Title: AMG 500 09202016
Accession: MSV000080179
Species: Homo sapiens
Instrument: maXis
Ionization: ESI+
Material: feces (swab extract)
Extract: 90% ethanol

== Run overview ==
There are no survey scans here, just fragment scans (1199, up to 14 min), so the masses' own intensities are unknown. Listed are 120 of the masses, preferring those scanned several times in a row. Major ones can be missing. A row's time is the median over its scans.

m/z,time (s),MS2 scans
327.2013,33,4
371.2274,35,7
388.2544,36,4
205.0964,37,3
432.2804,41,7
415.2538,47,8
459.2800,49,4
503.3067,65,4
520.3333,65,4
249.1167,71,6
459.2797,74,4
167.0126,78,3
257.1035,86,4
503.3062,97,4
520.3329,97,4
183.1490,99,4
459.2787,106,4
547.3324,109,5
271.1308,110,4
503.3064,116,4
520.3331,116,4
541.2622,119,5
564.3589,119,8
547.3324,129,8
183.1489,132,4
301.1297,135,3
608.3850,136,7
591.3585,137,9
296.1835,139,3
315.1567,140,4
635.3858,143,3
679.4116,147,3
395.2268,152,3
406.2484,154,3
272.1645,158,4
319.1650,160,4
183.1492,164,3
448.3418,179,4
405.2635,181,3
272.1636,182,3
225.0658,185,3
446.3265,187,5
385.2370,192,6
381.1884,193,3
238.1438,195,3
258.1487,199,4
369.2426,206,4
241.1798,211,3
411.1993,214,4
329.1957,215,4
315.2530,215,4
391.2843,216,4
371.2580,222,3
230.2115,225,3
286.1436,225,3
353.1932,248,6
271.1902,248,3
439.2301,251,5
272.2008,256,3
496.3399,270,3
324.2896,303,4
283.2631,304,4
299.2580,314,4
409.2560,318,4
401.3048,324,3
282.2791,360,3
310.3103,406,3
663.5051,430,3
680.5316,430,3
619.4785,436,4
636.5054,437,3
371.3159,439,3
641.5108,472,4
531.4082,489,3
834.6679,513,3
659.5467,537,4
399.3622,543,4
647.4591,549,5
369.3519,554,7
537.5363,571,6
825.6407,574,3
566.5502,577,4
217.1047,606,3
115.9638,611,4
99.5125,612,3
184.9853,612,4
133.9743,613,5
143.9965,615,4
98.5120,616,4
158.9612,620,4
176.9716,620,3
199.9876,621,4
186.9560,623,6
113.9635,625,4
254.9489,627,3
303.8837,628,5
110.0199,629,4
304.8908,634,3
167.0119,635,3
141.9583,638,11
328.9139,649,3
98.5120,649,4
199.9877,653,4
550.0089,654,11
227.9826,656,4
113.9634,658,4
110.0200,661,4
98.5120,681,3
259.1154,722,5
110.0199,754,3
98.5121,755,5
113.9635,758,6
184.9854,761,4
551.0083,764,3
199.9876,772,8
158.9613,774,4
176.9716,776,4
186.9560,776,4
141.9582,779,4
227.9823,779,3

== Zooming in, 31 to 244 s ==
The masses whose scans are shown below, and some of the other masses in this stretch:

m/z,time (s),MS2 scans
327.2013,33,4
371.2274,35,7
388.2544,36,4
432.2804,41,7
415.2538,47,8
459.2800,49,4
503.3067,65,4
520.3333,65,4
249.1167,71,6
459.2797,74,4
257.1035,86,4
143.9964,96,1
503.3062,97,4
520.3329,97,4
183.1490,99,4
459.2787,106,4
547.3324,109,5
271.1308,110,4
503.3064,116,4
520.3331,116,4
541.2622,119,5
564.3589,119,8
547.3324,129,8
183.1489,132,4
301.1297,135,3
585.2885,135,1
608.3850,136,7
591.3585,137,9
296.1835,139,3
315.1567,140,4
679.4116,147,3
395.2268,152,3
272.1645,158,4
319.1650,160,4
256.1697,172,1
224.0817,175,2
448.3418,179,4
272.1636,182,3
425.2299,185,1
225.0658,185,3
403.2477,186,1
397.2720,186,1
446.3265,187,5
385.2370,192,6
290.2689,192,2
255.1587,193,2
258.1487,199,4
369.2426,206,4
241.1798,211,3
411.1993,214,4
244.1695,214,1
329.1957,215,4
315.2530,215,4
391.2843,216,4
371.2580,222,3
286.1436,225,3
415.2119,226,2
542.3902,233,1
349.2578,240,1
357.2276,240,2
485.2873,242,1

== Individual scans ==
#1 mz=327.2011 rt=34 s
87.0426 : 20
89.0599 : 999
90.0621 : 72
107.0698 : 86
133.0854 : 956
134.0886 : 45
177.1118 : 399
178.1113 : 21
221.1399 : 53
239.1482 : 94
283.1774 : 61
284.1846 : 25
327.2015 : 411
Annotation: Composition C14H31O8+; not identified further. Confidence 1.00.
Annotated peaks:
  327.2015 = C14H31O8+ precursor
  239.1482 = C10H23O6+ (loss of C4H8O2)
  177.1118 = C8H17O4+
  133.0854 = C6H13O3+
  107.0698 = C4H11O3+
  89.0599 = C4H9O2+

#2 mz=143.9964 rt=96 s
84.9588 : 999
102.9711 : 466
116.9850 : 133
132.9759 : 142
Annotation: Reads as inorganic or metal-containing ion. Confidence 0.65.

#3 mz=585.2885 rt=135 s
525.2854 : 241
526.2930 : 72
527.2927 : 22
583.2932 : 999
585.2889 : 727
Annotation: Ion formula probably C24H50KO13+. Another ion of the same compound would help confirm this.

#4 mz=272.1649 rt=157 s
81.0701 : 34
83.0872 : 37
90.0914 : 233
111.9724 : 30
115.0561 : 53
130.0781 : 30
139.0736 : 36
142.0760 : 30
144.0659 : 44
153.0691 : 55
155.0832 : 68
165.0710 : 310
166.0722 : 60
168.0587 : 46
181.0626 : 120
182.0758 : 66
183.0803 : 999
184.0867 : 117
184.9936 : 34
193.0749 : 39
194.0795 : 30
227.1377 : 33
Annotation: C17H22NO2+; most likely C17H21NO2 as [M+H]+. No structure assigned. Confidence 0.91.
Annotated peaks:
  183.0803 = C13H11O+ (loss of C4H11NO)
  153.0691 = C12H9+
  90.0914 = C4H12NO+
Ranked candidates for C17H21NO2 [M+H]+:
  0.13 4-[2-(dimethylamino)ethoxy-phenylmethyl]phenol, CN(C)CCOC(c1ccccc1)c1ccc(O)cc1 (in silico)
  0.87 none of these

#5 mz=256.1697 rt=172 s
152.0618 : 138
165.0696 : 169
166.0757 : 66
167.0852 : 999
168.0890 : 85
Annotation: Composition C17H22NO+; not identified further. Confidence 1.00.
Annotated peaks:
  167.0852 = C13H11+ (loss of C4H11NO)
  152.0618 = C12H8+•

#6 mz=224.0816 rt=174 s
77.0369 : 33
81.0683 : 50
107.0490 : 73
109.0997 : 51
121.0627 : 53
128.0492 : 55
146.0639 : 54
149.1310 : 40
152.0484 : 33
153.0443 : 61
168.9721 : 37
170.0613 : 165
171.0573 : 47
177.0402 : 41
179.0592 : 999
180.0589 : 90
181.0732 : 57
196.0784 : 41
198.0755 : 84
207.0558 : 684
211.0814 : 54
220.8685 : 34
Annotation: [M+H]+ of C13H9N3O; best candidate, uncertain: phenazine-1-carboxamide, NC(=O)c1cccc2nc3ccccc3nc12. This spectrum alone may not be enough to confirm it. Confidence 0.68.
Annotated peaks:
  207.0558 = C13H7N2O+ (loss of NH3)
  179.0592 = C12H7N2+ (loss of CH3NO)
  128.0492 = C9H6N+ (loss of C4H4N2O)
  107.0490 = C7H7O+
Ranked candidates for C13H9N3O [M+H]+:
  0.68 phenazine-1-carboxamide, NC(=O)c1cccc2nc3ccccc3nc12
  0.32 none of these

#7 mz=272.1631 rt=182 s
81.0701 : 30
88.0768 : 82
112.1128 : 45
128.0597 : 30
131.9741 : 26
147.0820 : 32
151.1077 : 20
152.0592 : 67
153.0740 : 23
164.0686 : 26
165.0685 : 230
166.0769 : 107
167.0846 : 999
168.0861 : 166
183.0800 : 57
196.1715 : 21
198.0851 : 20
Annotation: Composition C17H22NO2+; not identified further. Confidence 1.00.
Annotated peaks:
  183.0800 = C13H11O+ (loss of C4H11NO)
  167.0846 = C13H11+
  166.0769 = C13H10+•
  112.1128 = C7H14N+

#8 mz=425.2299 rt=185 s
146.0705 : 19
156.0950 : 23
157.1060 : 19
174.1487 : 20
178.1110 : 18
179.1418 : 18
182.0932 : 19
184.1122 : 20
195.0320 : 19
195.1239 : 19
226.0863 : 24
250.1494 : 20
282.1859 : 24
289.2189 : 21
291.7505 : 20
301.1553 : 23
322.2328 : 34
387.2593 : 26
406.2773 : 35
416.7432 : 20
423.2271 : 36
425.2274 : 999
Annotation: Composition C24H34NaO5+; not identified further. Another ion of the same compound would help confirm this.

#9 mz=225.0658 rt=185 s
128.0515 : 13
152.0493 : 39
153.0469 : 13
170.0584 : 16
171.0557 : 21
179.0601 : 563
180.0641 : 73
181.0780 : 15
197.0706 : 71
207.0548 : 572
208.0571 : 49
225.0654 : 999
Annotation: [M+H]+, C13H8N2O2, O=C(O)c1cccc2nc3ccccc3nc12, phenazine-1-carboxylic acid [level 2].
Annotated peaks:
  225.0654 = C13H9N2O2+ precursor
  207.0548 = C13H7N2O+ (loss of H2O)
  197.0706 = C12H9N2O+ (loss of CO)
  179.0601 = C12H7N2+ (loss of CH2O2)
  171.0557 = C10H7N2O+ (loss of C3H2O)
  152.0493 = C11H6N+ (loss of C2H3NO2)

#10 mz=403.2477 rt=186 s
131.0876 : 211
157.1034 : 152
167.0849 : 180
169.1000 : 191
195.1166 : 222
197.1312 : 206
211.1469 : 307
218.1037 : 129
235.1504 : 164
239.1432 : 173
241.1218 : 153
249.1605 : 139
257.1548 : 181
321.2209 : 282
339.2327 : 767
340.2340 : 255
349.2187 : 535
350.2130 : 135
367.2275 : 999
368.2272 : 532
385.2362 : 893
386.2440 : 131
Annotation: Likely Dehydrocholic acid, CC(CCC(=O)O)C1CCC2C3C(=O)CC4CC(=O)CCC4(C)C3CC(=O)C12C or a close isomer (C24H34O5, [M+H]+). Confidence 0.70.
Annotated peaks:
  386.2440 = C24H34O4+•
  385.2362 = C24H33O4+ (loss of H2O)
  367.2275 = C24H31O3+ (loss of 2 H2O)
  321.2209 = C23H29O+
  241.1218 = C16H17O2+
  239.1432 = C17H19O+
  211.1469 = C16H19+
  197.1312 = C15H17+
  195.1166 = C15H15+
  169.1000 = C13H13+
  167.0849 = C13H11+
Ranked candidates for C24H34O5 [M+H]+:
  0.28 Dehydrocholic acid, CC(CCC(=O)O)C1CCC2C3C(=O)CC4CC(=O)CCC4(C)C3CC(=O)C12C
  0.11 CC(CCC(=O)O)C1CCC2C3CC(=O)C4CC(=O)CCC4(C)C3CC(=O)C12C
  0.61 none of these

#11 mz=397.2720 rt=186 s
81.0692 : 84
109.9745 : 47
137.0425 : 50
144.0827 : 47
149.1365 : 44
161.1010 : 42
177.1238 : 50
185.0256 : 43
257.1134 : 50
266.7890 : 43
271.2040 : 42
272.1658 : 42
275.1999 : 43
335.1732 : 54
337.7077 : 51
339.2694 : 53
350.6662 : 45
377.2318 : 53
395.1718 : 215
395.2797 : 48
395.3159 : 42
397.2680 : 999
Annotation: Low-mass fragments fit 81.0692 C6H9+. No confident formula. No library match.

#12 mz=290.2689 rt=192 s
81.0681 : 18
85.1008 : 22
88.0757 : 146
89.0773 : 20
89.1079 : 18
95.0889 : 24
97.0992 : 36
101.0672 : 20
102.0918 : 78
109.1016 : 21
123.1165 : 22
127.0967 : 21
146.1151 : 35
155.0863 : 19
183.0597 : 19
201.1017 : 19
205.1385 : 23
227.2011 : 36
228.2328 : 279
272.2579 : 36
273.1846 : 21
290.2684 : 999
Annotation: Composition C16H36NO3+; not identified further. Confidence 0.97.
Annotated peaks:
  290.2684 = C16H36NO3+ precursor
  272.2579 = C16H34NO2+ (loss of H2O)
  228.2328 = C14H30NO+ (loss of C2H6O2)
  227.2011 = C14H27O2+
  123.1165 = C9H15+
  109.1016 = C8H13+
  102.0918 = C5H12NO+
  88.0757 = C4H10NO+
  85.1008 = C6H13+
Ranked candidates:
  0.26 16-hydroxypalmitic acid, O=C(O)CCCCCCCCCCCCCCCO as [M+NH4]+
  0.06 2-[decyl-[2-(2-hydroxyethoxy)ethyl]amino]ethanol, CCCCCCCCCCN(CCO)CCOCCO as [M+H]+
  0.04 hydroxyhexadecanoate, CCCCCCCCCCCCCCC(O)C(=O)O as [M+NH4]+
  0.03 N,N-bis(2-hydroxyethyl)dodecan-1-amine oxide, CCCCCCCCCCCC[N+]([O-])(CCO)CCO as [M+H]+
  0.61 none of these

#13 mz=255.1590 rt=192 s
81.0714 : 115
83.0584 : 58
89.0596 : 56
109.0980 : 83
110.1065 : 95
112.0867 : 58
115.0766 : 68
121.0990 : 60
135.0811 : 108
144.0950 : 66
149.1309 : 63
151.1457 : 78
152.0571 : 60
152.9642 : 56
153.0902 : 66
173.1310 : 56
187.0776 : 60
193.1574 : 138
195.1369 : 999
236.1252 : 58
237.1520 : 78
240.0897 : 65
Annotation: Composition C14H23O4+; not identified further. Confidence 0.93.
Annotated peaks:
  195.1369 = C12H19O2+ (loss of C2H4O2)
  193.1574 = C13H21O+ (loss of CH2O3)
  153.0902 = C9H13O2+
  135.0811 = C9H11O+
Ranked candidates for C14H22O4 [M+H]+:
  0.11 (6-heptyl-5-oxo-2H-pyran-2-yl) acetate, CCCCCCCC1OC(OC(C)=O)C=CC1=O
  0.89 none of these

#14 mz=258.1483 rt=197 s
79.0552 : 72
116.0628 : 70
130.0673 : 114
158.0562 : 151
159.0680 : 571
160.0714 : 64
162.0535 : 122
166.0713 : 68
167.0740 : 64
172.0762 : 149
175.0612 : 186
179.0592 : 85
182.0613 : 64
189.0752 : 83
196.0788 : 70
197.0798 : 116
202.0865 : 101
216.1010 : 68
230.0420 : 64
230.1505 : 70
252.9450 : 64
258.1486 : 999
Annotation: Composition C16H20NO2+; not identified further.

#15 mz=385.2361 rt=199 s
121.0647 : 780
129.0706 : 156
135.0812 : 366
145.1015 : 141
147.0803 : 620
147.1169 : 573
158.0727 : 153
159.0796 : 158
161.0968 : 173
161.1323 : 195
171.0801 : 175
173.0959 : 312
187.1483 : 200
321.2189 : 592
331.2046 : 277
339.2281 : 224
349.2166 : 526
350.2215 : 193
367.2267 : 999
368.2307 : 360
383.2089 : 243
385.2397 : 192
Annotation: Composition C24H33O4+; not identified further. Confidence 1.00.
Annotated peaks:
  385.2397 = C24H33O4+ precursor
  367.2267 = C24H31O3+ (loss of H2O)
  349.2166 = C24H29O2+ (loss of 2 H2O)
  331.2046 = C24H27O+ (loss of 3 H2O)
  187.1483 = C14H19+
  173.0959 = C12H13O+
  171.0801 = C12H11O+
  161.1323 = C12H17+
  161.0968 = C11H13O+
  159.0796 = C11H11O+
  158.0727 = C11H10O+•
  147.1169 = C11H15+
  147.0803 = C10H11O+
  145.1015 = C11H13+
  129.0706 = C10H9+
  121.0647 = C8H9O+

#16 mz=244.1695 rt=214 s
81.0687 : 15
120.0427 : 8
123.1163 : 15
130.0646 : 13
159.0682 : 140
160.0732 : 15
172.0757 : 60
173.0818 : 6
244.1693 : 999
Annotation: Best structure, with high confidence: HHQ, CCCCCCCc1cc(=O)c2ccccc2[nH]1 (C16H21NO, [M+H]+). Confidence 0.98. Likely class: Quinolines and derivatives.
Annotated peaks:
  244.1693 = C16H22NO+ precursor
  172.0757 = C11H10NO+ (*CCc1cc(=O)c2ccccc2[nH]1)
  159.0682 = C10H9NO+•
  130.0646 = C9H8N+
  123.1163 = C9H15+
Ranked candidates for C16H21NO [M+H]+:
  0.98 HHQ, CCCCCCCc1cc(=O)c2ccccc2[nH]1
  0.02 none of these

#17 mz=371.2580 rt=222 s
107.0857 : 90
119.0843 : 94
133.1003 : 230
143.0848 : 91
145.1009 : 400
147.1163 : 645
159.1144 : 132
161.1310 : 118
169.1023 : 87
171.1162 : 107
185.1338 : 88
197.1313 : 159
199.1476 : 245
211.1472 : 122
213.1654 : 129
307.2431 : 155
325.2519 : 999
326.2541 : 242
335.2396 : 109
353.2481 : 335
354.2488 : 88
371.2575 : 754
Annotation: Composition C24H35O3+; not identified further. Confidence 1.00. Likely class: Steroids and steroid derivatives.
Annotated peaks:
  371.2575 = C24H35O3+ precursor
  353.2481 = C24H33O2+ (loss of H2O)
  325.2519 = C23H33O+ (loss of CH2O2)
  211.1472 = C16H19+
  199.1476 = C15H19+
  197.1313 = C15H17+
  171.1162 = C13H15+
  147.1163 = C11H15+
  145.1009 = C11H13+
  143.0848 = C11H11+
  133.1003 = C10H13+
  107.0857 = C8H11+

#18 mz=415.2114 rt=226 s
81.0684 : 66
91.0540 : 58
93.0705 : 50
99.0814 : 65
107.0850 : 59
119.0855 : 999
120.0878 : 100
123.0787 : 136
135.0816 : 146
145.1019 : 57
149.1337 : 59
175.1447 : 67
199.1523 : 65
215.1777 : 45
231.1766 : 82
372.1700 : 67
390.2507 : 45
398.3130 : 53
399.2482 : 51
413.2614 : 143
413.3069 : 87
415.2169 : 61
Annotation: Composition C24H31O6+; not identified further. Confidence 0.98.
Annotated peaks:
  145.1019 = C11H13+
  119.0855 = C9H11+
  107.0850 = C8H11+
  93.0705 = C7H9+
  91.0540 = C7H7+

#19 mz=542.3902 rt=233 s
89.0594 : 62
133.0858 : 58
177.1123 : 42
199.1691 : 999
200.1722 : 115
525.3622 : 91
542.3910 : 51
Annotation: Likely CCCCCCCCCC(=O)OCCOCCOCCOCCOCCOCCOCCOCCO (C26H52O10, [M+NH4]+). Confidence 0.71. Likely class: Fatty Acyls.
Annotated peaks:
  542.3910 = C26H56NO10+ precursor
  525.3622 = C26H53O10+ (loss of NH3)
  199.1691 = C12H23O2+ (*CCOC(=O)CCCCCCCCC)
  177.1123 = C8H17O4+ (*CCOCCOCCOCCO)
  133.0858 = C6H13O3+ (*CCOCCOCCO)
  89.0594 = C4H9O2+ (*CCOCCO)
Ranked candidates for C26H52O10 [M+NH4]+:
  0.71 CCCCCCCCCC(=O)OCCOCCOCCOCCOCCOCCOCCOCCO
  0.29 none of these

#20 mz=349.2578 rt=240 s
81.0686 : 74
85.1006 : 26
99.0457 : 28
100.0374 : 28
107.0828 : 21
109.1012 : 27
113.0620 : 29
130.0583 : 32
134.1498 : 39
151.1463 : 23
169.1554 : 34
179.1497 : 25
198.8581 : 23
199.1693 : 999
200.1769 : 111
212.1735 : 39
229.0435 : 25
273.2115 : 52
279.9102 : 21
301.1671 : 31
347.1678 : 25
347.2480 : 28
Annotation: Tentative formulas, best first: C18H37O6+, score 0.21. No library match.

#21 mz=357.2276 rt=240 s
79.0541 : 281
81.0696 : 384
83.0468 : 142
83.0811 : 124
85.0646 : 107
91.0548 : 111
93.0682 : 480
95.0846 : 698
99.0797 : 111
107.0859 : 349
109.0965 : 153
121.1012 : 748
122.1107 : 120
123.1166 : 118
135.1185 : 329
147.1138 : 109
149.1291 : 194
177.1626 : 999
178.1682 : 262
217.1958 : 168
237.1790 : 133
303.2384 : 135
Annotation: C19H33O6+; most likely C19H32O6 as [M+H]+. No structure assigned. Confidence 0.94.
Annotated peaks:
  177.1626 = C13H21+
  123.1166 = C9H15+
  121.1012 = C9H13+
  107.0859 = C8H11+
  99.0797 = C6H11O+
  95.0846 = C7H11+
  91.0548 = C7H7+
  85.0646 = C5H9O+
  81.0696 = C6H9+
  79.0541 = C6H7+

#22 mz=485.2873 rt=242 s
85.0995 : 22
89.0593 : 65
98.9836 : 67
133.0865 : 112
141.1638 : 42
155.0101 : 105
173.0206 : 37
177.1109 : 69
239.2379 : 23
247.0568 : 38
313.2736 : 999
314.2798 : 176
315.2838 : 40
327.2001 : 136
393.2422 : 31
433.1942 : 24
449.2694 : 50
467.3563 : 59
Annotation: Tentative: LPG 16:0 (C22H45O9P, [M+H]+). The spectrum gives chain length, not branching or attachment site.
Annotated peaks:
  313.2736 = C19H37O3+
  247.0568 = C6H16O8P+
  173.0206 = C3H10O6P+
  155.0101 = C3H8O5P+

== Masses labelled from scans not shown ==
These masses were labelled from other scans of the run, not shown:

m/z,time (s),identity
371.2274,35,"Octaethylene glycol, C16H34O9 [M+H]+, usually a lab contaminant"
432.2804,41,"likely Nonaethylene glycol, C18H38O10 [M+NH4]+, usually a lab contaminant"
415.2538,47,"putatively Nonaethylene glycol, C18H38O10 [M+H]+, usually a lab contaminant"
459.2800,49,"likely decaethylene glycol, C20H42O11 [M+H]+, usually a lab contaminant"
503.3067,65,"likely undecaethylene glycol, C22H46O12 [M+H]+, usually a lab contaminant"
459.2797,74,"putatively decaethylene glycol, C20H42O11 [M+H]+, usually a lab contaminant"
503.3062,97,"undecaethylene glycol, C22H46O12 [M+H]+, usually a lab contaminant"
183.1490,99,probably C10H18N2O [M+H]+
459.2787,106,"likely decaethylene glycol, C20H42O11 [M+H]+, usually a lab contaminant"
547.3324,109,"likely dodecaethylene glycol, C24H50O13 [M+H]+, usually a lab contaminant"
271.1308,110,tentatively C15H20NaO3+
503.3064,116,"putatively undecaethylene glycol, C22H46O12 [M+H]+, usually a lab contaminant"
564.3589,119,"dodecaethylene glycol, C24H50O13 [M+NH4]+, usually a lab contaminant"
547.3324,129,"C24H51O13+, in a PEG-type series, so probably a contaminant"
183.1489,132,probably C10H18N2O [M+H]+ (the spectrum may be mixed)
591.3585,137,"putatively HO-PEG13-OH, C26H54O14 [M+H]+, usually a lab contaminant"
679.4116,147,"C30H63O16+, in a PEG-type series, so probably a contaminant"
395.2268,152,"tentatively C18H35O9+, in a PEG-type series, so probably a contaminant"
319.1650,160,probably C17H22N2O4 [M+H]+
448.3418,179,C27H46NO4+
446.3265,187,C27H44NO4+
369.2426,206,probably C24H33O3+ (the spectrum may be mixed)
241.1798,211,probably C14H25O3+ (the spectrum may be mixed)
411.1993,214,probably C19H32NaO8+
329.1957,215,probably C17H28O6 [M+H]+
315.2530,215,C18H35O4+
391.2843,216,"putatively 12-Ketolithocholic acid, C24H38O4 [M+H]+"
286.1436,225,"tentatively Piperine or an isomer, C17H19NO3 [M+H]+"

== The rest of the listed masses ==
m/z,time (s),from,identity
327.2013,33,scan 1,"C14H31O8+, in a PEG-type series, so probably a contaminant"
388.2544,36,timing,"probably [M+NH4]+ of the molecule that gives 371.2274 (Octaethylene glycol), usually a lab contaminant"
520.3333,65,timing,"probably [M+NH4]+ of the molecule that gives 503.3067 (likely undecaethylene glycol), usually a lab contaminant"
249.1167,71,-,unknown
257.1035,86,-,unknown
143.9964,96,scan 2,probably an inorganic or metal-containing ion
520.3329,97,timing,"probably [M+NH4]+ of the molecule that gives 503.3062 (undecaethylene glycol), usually a lab contaminant"
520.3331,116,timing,"probably [M+NH4]+ of the molecule that gives 503.3064 (putatively undecaethylene glycol), usually a lab contaminant"
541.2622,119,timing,"probably [M+K]+ of the molecule that gives 503.3064 (putatively undecaethylene glycol), usually a lab contaminant"
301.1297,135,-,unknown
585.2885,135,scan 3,tentatively C24H50KO13+
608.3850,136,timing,"probably [M+NH4]+ of the molecule that gives 591.3585 (putatively HO-PEG13-OH), usually a lab contaminant"
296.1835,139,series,"probably an ethoxylated polymer, in a series with steps of C2H4O"
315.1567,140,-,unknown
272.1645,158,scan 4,probably C17H21NO2 [M+H]+
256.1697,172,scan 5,C17H22NO+
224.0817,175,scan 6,"tentatively phenazine-1-carboxamide, C13H9N3O [M+H]+"
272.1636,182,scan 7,C17H22NO2+
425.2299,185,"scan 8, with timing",probably [M+Na]+ of the molecule that gives 403.2477 (likely Dehydrocholic acid or an isomer)
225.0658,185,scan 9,"putatively phenazine-1-carboxylic acid, C13H8N2O2 [M+H]+"
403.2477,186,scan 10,"likely Dehydrocholic acid or an isomer, C24H34O5 [M+H]+"
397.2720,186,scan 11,unknown
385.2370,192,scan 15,C24H33O4+
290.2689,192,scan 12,C16H36NO3+
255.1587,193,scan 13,C14H23O4+
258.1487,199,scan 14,probably C16H20NO2+
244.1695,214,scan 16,"HHQ, C16H21NO [M+H]+"
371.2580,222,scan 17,C24H35O3+
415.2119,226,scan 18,C24H31O6+
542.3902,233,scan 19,"likely CCCCCCCCCC(=O)OCCOCCOCCOCCOCCOCCOCCOCCO, C26H52O10 [M+NH4]+, usually a lab contaminant"
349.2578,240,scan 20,unknown
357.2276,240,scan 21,probably C19H32O6 [M+H]+
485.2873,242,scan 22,"tentatively LPG 16:0 or an isomer, C22H45O9P [M+H]+"

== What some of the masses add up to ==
- At 35 s, 2 masses probably come from one molecule, Octaethylene glycol (C16H34O9), usually a lab contaminant: 371.2274 [M+H]+ and 388.2544 [M+NH4]+.
- At 65 s, 2 masses probably come from one molecule, likely undecaethylene glycol (C22H46O12), usually a lab contaminant: 503.3067 [M+H]+ and 520.3333 [M+NH4]+.
- At 97 s, 2 masses probably come from one molecule, undecaethylene glycol (C22H46O12), usually a lab contaminant: 503.3062 [M+H]+ and 520.3329 [M+NH4]+.
- At 116 s, 3 masses probably come from one molecule, putatively undecaethylene glycol (C22H46O12), usually a lab contaminant: 503.3064 [M+H]+, 520.3331 [M+NH4]+ and 541.2622 [M+K]+.
- At 137 s, 2 masses probably come from one molecule, putatively HO-PEG13-OH (C26H54O14), usually a lab contaminant: 591.3585 [M+H]+ and 608.3850 [M+NH4]+.
- At 186 s, 2 masses probably come from one molecule, likely Dehydrocholic acid or an isomer (C24H34O5): 403.2477 [M+H]+ and 425.2299 [M+Na]+.